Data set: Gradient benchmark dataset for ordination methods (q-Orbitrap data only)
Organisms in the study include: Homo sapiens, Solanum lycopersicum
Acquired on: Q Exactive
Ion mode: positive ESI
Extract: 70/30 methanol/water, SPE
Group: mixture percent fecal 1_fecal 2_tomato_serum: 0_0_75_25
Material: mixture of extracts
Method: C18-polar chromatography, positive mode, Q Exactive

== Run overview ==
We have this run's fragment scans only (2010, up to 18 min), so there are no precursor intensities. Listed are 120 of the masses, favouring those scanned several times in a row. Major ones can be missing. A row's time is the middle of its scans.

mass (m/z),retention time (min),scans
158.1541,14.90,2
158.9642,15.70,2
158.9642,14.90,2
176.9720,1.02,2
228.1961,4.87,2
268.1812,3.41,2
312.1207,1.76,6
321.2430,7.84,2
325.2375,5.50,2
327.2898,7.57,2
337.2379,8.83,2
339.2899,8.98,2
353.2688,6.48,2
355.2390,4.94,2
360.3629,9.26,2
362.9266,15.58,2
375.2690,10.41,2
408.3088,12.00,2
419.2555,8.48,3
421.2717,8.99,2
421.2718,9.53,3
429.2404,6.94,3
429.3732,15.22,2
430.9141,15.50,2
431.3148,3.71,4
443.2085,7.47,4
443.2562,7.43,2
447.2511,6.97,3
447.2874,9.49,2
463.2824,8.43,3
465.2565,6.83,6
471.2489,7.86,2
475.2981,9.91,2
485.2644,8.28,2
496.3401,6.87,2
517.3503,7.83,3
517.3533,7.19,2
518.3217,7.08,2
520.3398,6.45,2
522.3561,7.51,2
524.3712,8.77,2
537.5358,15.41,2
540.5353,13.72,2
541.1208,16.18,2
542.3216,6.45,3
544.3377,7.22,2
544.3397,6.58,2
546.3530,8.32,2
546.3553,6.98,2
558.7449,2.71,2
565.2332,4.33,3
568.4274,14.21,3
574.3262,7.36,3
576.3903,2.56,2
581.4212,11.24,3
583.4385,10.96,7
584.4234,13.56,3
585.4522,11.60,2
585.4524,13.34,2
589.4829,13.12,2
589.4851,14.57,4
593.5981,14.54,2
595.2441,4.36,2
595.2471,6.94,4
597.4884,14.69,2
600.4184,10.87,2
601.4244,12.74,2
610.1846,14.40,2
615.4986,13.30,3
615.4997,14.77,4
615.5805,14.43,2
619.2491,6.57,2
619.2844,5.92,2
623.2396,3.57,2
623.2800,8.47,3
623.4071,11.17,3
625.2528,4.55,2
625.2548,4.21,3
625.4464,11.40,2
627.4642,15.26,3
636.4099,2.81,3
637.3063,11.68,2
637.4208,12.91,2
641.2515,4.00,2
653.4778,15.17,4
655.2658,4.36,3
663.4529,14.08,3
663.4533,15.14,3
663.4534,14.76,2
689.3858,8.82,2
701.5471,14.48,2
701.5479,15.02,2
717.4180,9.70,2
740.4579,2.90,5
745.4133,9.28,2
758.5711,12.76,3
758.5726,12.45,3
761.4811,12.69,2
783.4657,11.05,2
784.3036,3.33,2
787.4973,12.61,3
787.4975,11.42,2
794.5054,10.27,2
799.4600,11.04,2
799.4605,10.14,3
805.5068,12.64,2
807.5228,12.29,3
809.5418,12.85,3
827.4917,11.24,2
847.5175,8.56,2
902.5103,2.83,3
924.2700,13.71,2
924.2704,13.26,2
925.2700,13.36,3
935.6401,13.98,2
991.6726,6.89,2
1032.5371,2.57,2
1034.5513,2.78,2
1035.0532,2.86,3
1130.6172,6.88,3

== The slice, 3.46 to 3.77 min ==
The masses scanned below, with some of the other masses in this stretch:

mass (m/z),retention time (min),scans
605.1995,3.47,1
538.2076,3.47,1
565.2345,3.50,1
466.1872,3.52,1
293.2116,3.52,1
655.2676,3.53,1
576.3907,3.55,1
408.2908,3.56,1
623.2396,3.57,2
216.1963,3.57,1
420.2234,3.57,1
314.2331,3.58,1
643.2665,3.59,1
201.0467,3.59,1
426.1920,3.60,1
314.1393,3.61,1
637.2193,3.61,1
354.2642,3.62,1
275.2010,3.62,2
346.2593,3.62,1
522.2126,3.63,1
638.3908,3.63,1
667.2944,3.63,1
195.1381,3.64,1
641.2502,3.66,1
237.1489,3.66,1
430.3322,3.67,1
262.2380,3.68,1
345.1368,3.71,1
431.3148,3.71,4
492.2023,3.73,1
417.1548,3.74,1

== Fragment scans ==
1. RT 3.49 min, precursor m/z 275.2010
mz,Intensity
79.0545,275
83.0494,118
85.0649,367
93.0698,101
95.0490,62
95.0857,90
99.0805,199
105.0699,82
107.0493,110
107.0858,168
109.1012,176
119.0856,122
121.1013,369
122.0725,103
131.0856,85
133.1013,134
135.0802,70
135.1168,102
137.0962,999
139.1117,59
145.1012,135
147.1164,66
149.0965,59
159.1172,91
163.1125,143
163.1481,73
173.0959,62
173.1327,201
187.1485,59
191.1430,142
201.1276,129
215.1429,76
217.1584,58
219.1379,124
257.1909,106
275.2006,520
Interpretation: Ion formula C18H27O2+; adduct and structure open.
Peak formulas, by exact mass: 275.2006 = C18H27O2+ precursor; 257.1909 = C18H25O+ loss of H2O; 219.1379 = C14H19O2+ loss of C4H8; 217.1584 = C15H21O+ loss of C3H6O; 215.1429 = C15H19O+ loss of C3H8O; 201.1276 = C14H17O+ loss of C4H10O; 191.1430 = C13H19O+ loss of C5H8O; 187.1485 = C14H19+ loss of C4H8O2; 173.1327 = C13H17+; 173.0959 = C12H13O+; 163.1481 = C12H19+; 163.1125 = C11H15O+; 159.1172 = C12H15+; 149.0965 = C10H13O+; 147.1164 = C11H15+; 145.1012 = C11H13+; 139.1117 = C9H15O+; 137.0962 = C9H13O+; 135.1168 = C10H15+; 135.0802 = C9H11O+; 133.1013 = C10H13+; 131.0856 = C10H11+; 122.0725 = C8H10O+•; 119.0856 = C9H11+; 109.1012 = C8H13+; 107.0858 = C8H11+; 107.0493 = C7H7O+; 105.0699 = C8H9+; 99.0805 = C6H11O+; 95.0857 = C7H11+; 95.0490 = C6H7O+; 93.0698 = C7H9+; 85.0649 = C5H9O+; 83.0494 = C5H7O+; 79.0545 = C6H7+

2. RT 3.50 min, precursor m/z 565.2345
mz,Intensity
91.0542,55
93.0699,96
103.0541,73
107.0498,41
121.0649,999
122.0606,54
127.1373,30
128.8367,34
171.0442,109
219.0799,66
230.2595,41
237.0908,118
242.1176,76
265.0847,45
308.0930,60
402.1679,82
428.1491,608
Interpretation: Small ions: 121.0649 C8H9O+, 103.0541 C8H7+, 93.0699 C7H9+, 91.0542 C7H7+.

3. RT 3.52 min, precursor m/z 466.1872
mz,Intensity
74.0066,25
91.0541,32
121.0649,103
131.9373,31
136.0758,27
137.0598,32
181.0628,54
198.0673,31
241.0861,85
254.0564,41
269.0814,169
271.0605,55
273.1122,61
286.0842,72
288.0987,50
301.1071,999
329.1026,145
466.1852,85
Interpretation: Ion formula C26H28NO7+; adduct and structure open. Class: Stilbenes.
Peak formulas, by exact mass: 466.1852 = C26H28NO7+ precursor; 329.1026 = C18H17O6+; 301.1071 = C17H17O5+; 273.1122 = C16H17O4+; 271.0605 = C15H11O5+; 269.0814 = C16H13O4+; 241.0861 = C15H13O3+; 121.0649 = C8H9O+

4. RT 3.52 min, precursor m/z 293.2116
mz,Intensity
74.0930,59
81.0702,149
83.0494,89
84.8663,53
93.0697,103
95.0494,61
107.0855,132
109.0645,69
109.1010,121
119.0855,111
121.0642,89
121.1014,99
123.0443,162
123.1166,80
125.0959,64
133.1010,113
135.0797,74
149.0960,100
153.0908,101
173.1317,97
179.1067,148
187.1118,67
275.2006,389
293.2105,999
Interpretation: Ion formula C18H29O3+; adduct and structure open.
Peak formulas, by exact mass: 293.2105 = C18H29O3+ precursor; 275.2006 = C18H27O2+ loss of H2O; 179.1067 = C11H15O2+; 173.1317 = C13H17+; 153.0908 = C9H13O2+; 149.0960 = C10H13O+; 135.0797 = C9H11O+; 133.1010 = C10H13+; 125.0959 = C8H13O+; 123.1166 = C9H15+; 123.0443 = C7H7O2+; 121.0642 = C8H9O+; 119.0855 = C9H11+; 109.1010 = C8H13+; 109.0645 = C7H9O+; 107.0855 = C8H11+; 95.0494 = C6H7O+; 93.0697 = C7H9+; 83.0494 = C5H7O+; 81.0702 = C6H9+

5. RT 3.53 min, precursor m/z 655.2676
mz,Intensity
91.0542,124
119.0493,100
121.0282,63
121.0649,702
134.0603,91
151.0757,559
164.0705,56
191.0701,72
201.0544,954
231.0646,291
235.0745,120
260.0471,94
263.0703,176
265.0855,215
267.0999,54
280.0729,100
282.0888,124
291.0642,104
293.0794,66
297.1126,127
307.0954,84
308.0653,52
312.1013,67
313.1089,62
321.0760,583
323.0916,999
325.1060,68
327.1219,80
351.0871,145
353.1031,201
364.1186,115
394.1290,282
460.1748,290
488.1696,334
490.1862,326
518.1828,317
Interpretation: C37H39N2O9+; most likely C37H38N2O9 as [M+H]+. No structure assigned.
Peak formulas, by exact mass: 518.1828 = C29H28NO8+; 490.1862 = C28H28NO7+; 488.1696 = C28H26NO7+; 460.1748 = C27H26NO6+; 394.1290 = C22H20NO6+; 364.1186 = C21H18NO5+; 353.1031 = C20H17O6+; 351.0871 = C20H15O6+; 327.1219 = C19H19O5+; 323.0916 = C19H15O5+; 321.0760 = C19H13O5+; 312.1013 = C21H14NO2+; 297.1126 = C18H17O4+; 282.0888 = C17H14O4+•; 280.0729 = C17H12O4+•; 265.0855 = C17H13O3+; 263.0703 = C17H11O3+; 235.0745 = C16H11O2+; 231.0646 = C13H11O4+; 201.0544 = C12H9O3+; 191.0701 = C11H11O3+; 164.0705 = C9H10NO2+; 151.0757 = C9H11O2+; 134.0603 = C8H8NO+; 121.0649 = C8H9O+; 121.0282 = C7H5O2+; 119.0493 = C8H7O+; 91.0542 = C7H7+

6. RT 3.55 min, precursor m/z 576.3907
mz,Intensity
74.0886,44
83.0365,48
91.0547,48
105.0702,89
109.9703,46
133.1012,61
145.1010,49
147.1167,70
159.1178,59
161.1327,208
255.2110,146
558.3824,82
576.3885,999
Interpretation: Tentative composition C33H54NO7+.
Chance of each structure for C33H53NO7 [M+H]+: 3beta-{O-glucopyranosyloxy}-22alphaN-spirosol-5-ene, CC1CCC2(NC1)OC1CC3C4CC=C5CC(OC6OC(CO)C(O)C(O)C6O)CCC5(C)C4CCC3(C)C1C2C (29%); not listed (71%)
Peak formulas, by exact mass: 576.3885 = C33H54NO7+ precursor; 255.2110 = C19H27+; 161.1327 = C12H17+; 159.1178 = C12H15+; 147.1167 = C11H15+; 145.1010 = C11H13+; 133.1012 = C10H13+; 105.0702 = C8H9+; 91.0547 = C7H7+

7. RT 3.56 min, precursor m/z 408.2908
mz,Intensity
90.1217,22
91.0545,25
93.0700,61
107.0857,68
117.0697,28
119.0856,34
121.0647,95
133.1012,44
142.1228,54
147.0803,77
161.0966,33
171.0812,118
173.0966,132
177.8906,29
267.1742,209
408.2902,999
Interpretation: C27H38NO2+; most likely C27H37NO2 as [M+H]+. No structure assigned.
Peak formulas, by exact mass: 408.2902 = C27H38NO2+ precursor; 267.1742 = C19H23O+; 173.0966 = C12H13O+; 171.0812 = C12H11O+; 161.0966 = C11H13O+; 147.0803 = C10H11O+; 142.1228 = C8H16NO+; 133.1012 = C10H13+; 121.0647 = C8H9O+; 119.0856 = C9H11+; 117.0697 = C9H9+; 107.0857 = C8H11+; 93.0700 = C7H9+; 91.0545 = C7H7+

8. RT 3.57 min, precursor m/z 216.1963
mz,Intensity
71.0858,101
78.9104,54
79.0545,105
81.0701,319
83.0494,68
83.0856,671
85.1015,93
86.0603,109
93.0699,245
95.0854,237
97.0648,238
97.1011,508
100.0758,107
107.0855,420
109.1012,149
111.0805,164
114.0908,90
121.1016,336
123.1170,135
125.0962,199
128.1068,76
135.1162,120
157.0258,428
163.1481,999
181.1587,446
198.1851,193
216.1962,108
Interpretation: Level 3: related to the [M+H]+ ion of 3-hydroxylauric acid, CCCCCCCCCC(O)CC(=O)O, with +HN -O (-0.9840 Da). 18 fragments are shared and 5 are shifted. That gives C12H25NO2 ([M+H]+). Most simply O replaced by NH (such as acid to amide), position undetermined. The scaffold is a hypothesis.
Peak formulas, by exact mass: 216.1962 = C12H26NO2+ precursor; 198.1851 = C12H24NO+ loss of H2O; 181.1587 = C12H21O+ loss of H2O + NH3; 163.1481 = C12H19+ loss of 2 H2O + NH3; 135.1162 = C10H15+; 128.1068 = C7H14NO+ loss of C5H12O; 123.1170 = C9H15+; 114.0908 = C6H12NO+; 111.0805 = C7H11O+; 109.1012 = C8H13+; 107.0855 = C8H11+; 100.0758 = C5H10NO+; 97.1011 = C7H13+; 97.0648 = C6H9O+; 95.0854 = C7H11+; 93.0699 = C7H9+; 86.0603 = C4H8NO+; 85.1015 = C6H13+; 83.0856 = C6H11+; 83.0494 = C5H7O+; 81.0701 = C6H9+; 79.0545 = C6H7+

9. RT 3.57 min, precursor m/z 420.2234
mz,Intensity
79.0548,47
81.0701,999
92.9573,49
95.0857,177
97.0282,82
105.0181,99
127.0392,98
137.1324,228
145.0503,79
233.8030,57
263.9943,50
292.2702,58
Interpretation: [M+NH4]+ of C19H30O9; a weak lead is C=CC(C)(CCC=C(C)C)OC1OC(COC(=O)CC(=O)O)C(O)C(O)C1O or something close to it.
Chance of each structure for C19H30O9 [M+NH4]+: C=CC(C)(CCC=C(C)C)OC1OC(COC(=O)CC(=O)O)C(O)C(O)C1O (26%); CC(C)=CCCC(C)=CCOC1OC(COC(=O)CC(=O)O)C(O)C(O)C1O (26%); not listed (48%)
Peak formulas, by exact mass: 145.0503 = C6H9O4+; 137.1324 = C10H17+; 127.0392 = C6H7O3+; 105.0181 = C3H5O4+; 97.0282 = C5H5O2+; 95.0857 = C7H11+; 81.0701 = C6H9+; 79.0548 = C6H7+

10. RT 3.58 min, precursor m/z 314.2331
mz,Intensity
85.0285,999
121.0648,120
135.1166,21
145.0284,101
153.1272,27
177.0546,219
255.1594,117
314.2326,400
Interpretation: [M+H]+ of CAR 10:1, C17H31NO4 (rule-based lipid annotation).
Peak formulas, by exact mass: 314.2326 = C17H32NO4+ precursor; 255.1594 = C14H23O4+ loss of C3H9N; 121.0648 = C8H9O+; 85.0285 = C4H5O2+

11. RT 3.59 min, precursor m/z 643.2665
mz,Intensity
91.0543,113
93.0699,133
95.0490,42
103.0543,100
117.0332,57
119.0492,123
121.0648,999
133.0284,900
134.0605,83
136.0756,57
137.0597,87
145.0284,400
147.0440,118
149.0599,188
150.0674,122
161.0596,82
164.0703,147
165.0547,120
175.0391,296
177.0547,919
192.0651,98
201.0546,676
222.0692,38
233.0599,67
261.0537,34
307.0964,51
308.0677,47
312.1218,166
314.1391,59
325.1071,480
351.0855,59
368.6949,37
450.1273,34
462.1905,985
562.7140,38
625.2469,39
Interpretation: [M+H]+ of C36H38N2O9; a weak lead is Cannabisin E, COc1cc(C(O)C(Oc2ccc(C=CC(=O)NCCc3ccc(O)cc3)cc2OC)C(=O)NCCc2ccc(O)cc2)ccc1O or something close to it.
Chance of each structure for C36H38N2O9 [M+H]+: Cannabisin E, COc1cc(C(O)C(Oc2ccc(C=CC(=O)NCCc3ccc(O)cc3)cc2OC)C(=O)NCCc2ccc(O)cc2)ccc1O (35%); COc1cc(C=CC(=O)NCCc2ccc(O)cc2)cc(OC(C(=O)NCCc2ccc(O)cc2)C(O)c2ccc(O)c(OC)c2)c1 (11%); not listed (54%)
Peak formulas, by exact mass: 462.1905 = C27H28NO6+; 351.0855 = C20H15O6+; 325.1071 = C19H17O5+; 314.1391 = C18H20NO4+; 307.0964 = C19H15O4+; 233.0599 = C16H9O2+; 201.0546 = C12H9O3+; 192.0651 = C10H10NO3+; 177.0547 = C10H9O3+; 175.0391 = C10H7O3+; 165.0547 = C9H9O3+; 164.0703 = C9H10NO2+; 161.0596 = C10H9O2+; 150.0674 = C9H10O2+•; 149.0599 = C9H9O2+; 147.0440 = C9H7O2+; 145.0284 = C9H5O2+; 137.0597 = C8H9O2+; 136.0756 = C8H10NO+; 134.0605 = C8H8NO+; 133.0284 = C8H5O2+; 121.0648 = C8H9O+; 119.0492 = C8H7O+; 117.0332 = C8H5O+; 103.0543 = C8H7+; 95.0490 = C6H7O+; 93.0699 = C7H9+; 91.0543 = C7H7+

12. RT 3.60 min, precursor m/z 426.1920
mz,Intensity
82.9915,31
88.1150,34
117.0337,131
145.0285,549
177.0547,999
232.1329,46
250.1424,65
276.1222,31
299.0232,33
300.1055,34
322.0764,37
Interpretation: Tentative composition C24H28NO6+.
Peak formulas, by exact mass: 232.1329 = C14H18NO2+; 177.0547 = C10H9O3+; 145.0285 = C9H5O2+; 117.0337 = C8H5O+

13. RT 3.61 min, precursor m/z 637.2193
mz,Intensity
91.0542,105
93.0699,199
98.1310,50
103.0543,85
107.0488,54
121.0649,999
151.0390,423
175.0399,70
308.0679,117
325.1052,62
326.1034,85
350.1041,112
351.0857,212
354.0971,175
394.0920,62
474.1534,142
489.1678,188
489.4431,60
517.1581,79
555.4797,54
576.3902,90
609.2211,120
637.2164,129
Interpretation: Small ions: 121.0649 C8H9O+, 107.0488 C7H7O+, 103.0543 C8H7+, 93.0699 C7H9+, 91.0542 C7H7+.

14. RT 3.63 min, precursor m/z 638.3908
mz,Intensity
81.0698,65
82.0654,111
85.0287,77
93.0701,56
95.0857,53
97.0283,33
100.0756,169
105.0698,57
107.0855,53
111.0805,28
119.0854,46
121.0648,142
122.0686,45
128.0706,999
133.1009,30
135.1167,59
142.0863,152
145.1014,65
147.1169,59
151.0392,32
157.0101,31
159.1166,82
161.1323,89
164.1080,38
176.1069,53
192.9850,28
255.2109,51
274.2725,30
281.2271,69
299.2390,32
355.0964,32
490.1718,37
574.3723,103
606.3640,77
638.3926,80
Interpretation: Ranked ion formulas (unconfirmed): C34H56NO10+ 0.80. If C34H56NO10+: assigned ions: 606.3640 C33H52NO9+, 574.3723 C33H52NO7+, 281.2271 C21H29+, 255.2109 C19H27+, 176.1069 C11H14NO+, 161.1323 C12H17+, 159.1166 C12H15+, 147.1169 C11H15+, 145.1014 C11H13+, 135.1167 C10H15+, 121.0648 C8H9O+, 119.0854 C9H11+, 107.0855 C8H11+, 105.0698 C8H9+, 95.0857 C7H11+, 93.0701 C7H9+, 85.0287 C4H5O2+, 81.0698 C6H9+.

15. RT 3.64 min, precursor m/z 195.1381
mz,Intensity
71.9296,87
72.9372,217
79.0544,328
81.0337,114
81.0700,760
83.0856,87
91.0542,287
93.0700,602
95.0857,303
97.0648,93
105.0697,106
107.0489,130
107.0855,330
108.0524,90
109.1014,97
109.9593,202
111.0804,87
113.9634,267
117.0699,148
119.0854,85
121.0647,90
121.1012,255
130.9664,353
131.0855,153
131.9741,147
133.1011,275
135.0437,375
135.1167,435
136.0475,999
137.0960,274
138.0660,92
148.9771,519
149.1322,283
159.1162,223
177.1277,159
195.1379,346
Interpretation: Ion formula C12H19O2+; adduct and structure open.
Peak formulas, by exact mass: 195.1379 = C12H19O2+ precursor; 177.1277 = C12H17O+ loss of H2O; 159.1162 = C12H15+ loss of 2 H2O; 149.1322 = C11H17+ loss of CH2O2; 137.0960 = C9H13O+ loss of C3H6O; 135.1167 = C10H15+ loss of C2H4O2; 133.1011 = C10H13+ loss of C2H6O2; 131.0855 = C10H11+; 121.0647 = C8H9O+ loss of C4H10O; 119.0854 = C9H11+ loss of C3H8O2; 117.0699 = C9H9+; 111.0804 = C7H11O+ loss of C5H8O; 109.1014 = C8H13+ loss of C4H6O2; 107.0855 = C8H11+ loss of C4H8O2; 107.0489 = C7H7O+ loss of C5H12O; 105.0697 = C8H9+ loss of C4H10O2; 97.0648 = C6H9O+ loss of C6H10O; 95.0857 = C7H11+; 93.0700 = C7H9+; 91.0542 = C7H7+; 83.0856 = C6H11+; 81.0700 = C6H9+; 81.0337 = C5H5O+; 79.0544 = C6H7+

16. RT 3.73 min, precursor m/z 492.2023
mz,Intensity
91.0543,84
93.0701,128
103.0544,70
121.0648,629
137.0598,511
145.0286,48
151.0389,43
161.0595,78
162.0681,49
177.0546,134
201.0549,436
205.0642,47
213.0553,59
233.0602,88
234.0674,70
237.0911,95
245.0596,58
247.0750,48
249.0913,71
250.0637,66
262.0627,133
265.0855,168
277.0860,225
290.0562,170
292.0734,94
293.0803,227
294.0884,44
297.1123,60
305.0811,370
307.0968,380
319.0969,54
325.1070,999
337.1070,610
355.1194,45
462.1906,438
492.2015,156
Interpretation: [M+H]+ of C28H29NO7; a weak lead is COc1cc(C2Oc3c(OC)cc(C=CC(=O)NCCc4ccc(O)cc4)cc3C2CO)ccc1O or something close to it. Class: 2-arylbenzofuran flavonoids.
Chance of each structure for C28H29NO7 [M+H]+: COc1cc(C2Oc3c(OC)cc(C=CC(=O)NCCc4ccc(O)cc4)cc3C2CO)ccc1O (33%); not listed (67%)
Peak formulas, by exact mass: 492.2015 = C28H30NO7+ precursor; 462.1906 = C27H28NO6+ loss of CH2O; 337.1070 = C20H17O5+; 325.1070 = C19H17O5+; 319.0969 = C20H15O4+; 307.0968 = C19H15O4+; 305.0811 = C19H13O4+; 297.1123 = C18H17O4+; 293.0803 = C18H13O4+; 277.0860 = C18H13O3+; 265.0855 = C17H13O3+; 262.0627 = C17H10O3+•; 249.0913 = C17H13O2+; 247.0750 = C17H11O2+; 245.0596 = C17H9O2+; 237.0911 = C16H13O2+; 233.0602 = C16H9O2+; 213.0553 = C13H9O3+; 205.0642 = C15H9O+; 201.0549 = C12H9O3+; 177.0546 = C10H9O3+; 161.0595 = C10H9O2+; 151.0389 = C8H7O3+; 145.0286 = C9H5O2+; 137.0598 = C8H9O2+; 121.0648 = C8H9O+; 103.0544 = C8H7+; 93.0701 = C7H9+; 91.0543 = C7H7+

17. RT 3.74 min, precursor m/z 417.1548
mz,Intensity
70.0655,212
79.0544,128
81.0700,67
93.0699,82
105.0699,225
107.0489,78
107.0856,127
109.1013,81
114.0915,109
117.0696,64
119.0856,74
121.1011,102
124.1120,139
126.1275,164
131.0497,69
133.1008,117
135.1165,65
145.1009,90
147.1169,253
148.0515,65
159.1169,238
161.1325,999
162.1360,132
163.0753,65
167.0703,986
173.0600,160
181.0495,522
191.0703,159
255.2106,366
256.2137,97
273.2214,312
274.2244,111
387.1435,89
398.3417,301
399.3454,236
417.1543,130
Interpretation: Small ions: 161.1325 C12H17+, 159.1169 C12H15+, 147.1169 C11H15+, 145.1009 C11H13+, 135.1165 C10H15+, 133.1008 C10H13+, 126.1275 C8H16N+, 124.1120 C8H14N+, 119.0856 C9H11+, 117.0696 C9H9+, 114.0915 C6H12NO+, 109.1013 C8H13+, 107.0856 C8H11+, 107.0489 C7H7O+, 105.0699 C8H9+, 93.0699 C7H9+, 81.0700 C6H9+, 79.0544 C6H7+, 70.0655 C4H8N+. Possible markers: 70.0655 (proline immonium).

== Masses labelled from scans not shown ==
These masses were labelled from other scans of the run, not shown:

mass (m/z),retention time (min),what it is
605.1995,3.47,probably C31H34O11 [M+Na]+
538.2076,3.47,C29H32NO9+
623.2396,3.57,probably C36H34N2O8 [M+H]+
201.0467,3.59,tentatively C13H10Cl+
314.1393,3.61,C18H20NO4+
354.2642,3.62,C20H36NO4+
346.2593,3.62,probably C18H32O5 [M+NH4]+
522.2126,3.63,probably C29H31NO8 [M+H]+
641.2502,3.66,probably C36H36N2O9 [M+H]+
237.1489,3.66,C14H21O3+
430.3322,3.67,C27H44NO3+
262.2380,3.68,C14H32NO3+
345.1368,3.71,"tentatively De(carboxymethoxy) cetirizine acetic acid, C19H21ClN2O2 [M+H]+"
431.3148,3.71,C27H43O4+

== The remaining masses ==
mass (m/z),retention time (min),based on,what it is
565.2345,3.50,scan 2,not assigned
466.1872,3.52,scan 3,C26H28NO7+
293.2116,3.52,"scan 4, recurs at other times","C18H29O3+ (perhaps background, or a peak's tail)"
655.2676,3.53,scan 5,probably C37H38N2O9 [M+H]+
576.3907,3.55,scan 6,tentatively C33H54NO7+
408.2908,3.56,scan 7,probably C27H37NO2 [M+H]+
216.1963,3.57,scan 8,probably C12H25NO2 [M+H]+
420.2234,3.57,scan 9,"tentatively C=CC(C)(CCC=C(C)C)OC1OC(COC(=O)CC(=O)O)C(O)C(O)C1O or an isomer, C19H30O9 [M+NH4]+"
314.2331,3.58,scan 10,"CAR 10:1, C17H31NO4 [M+H]+"
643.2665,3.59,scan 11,"tentatively Cannabisin E or an isomer, C36H38N2O9 [M+H]+"
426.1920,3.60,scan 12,tentatively C24H28NO6+
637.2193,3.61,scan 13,not assigned
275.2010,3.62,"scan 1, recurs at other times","C18H27O2+ (perhaps background, or a peak's tail)"
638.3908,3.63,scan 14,not assigned
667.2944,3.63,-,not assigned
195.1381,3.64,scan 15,C12H19O2+
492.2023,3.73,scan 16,"tentatively COc1cc(C2Oc3c(OC)cc(C=CC(=O)NCCc4ccc(O)cc4)cc3C2CO)ccc1O or an isomer, C28H29NO7 [M+H]+"
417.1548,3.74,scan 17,not assigned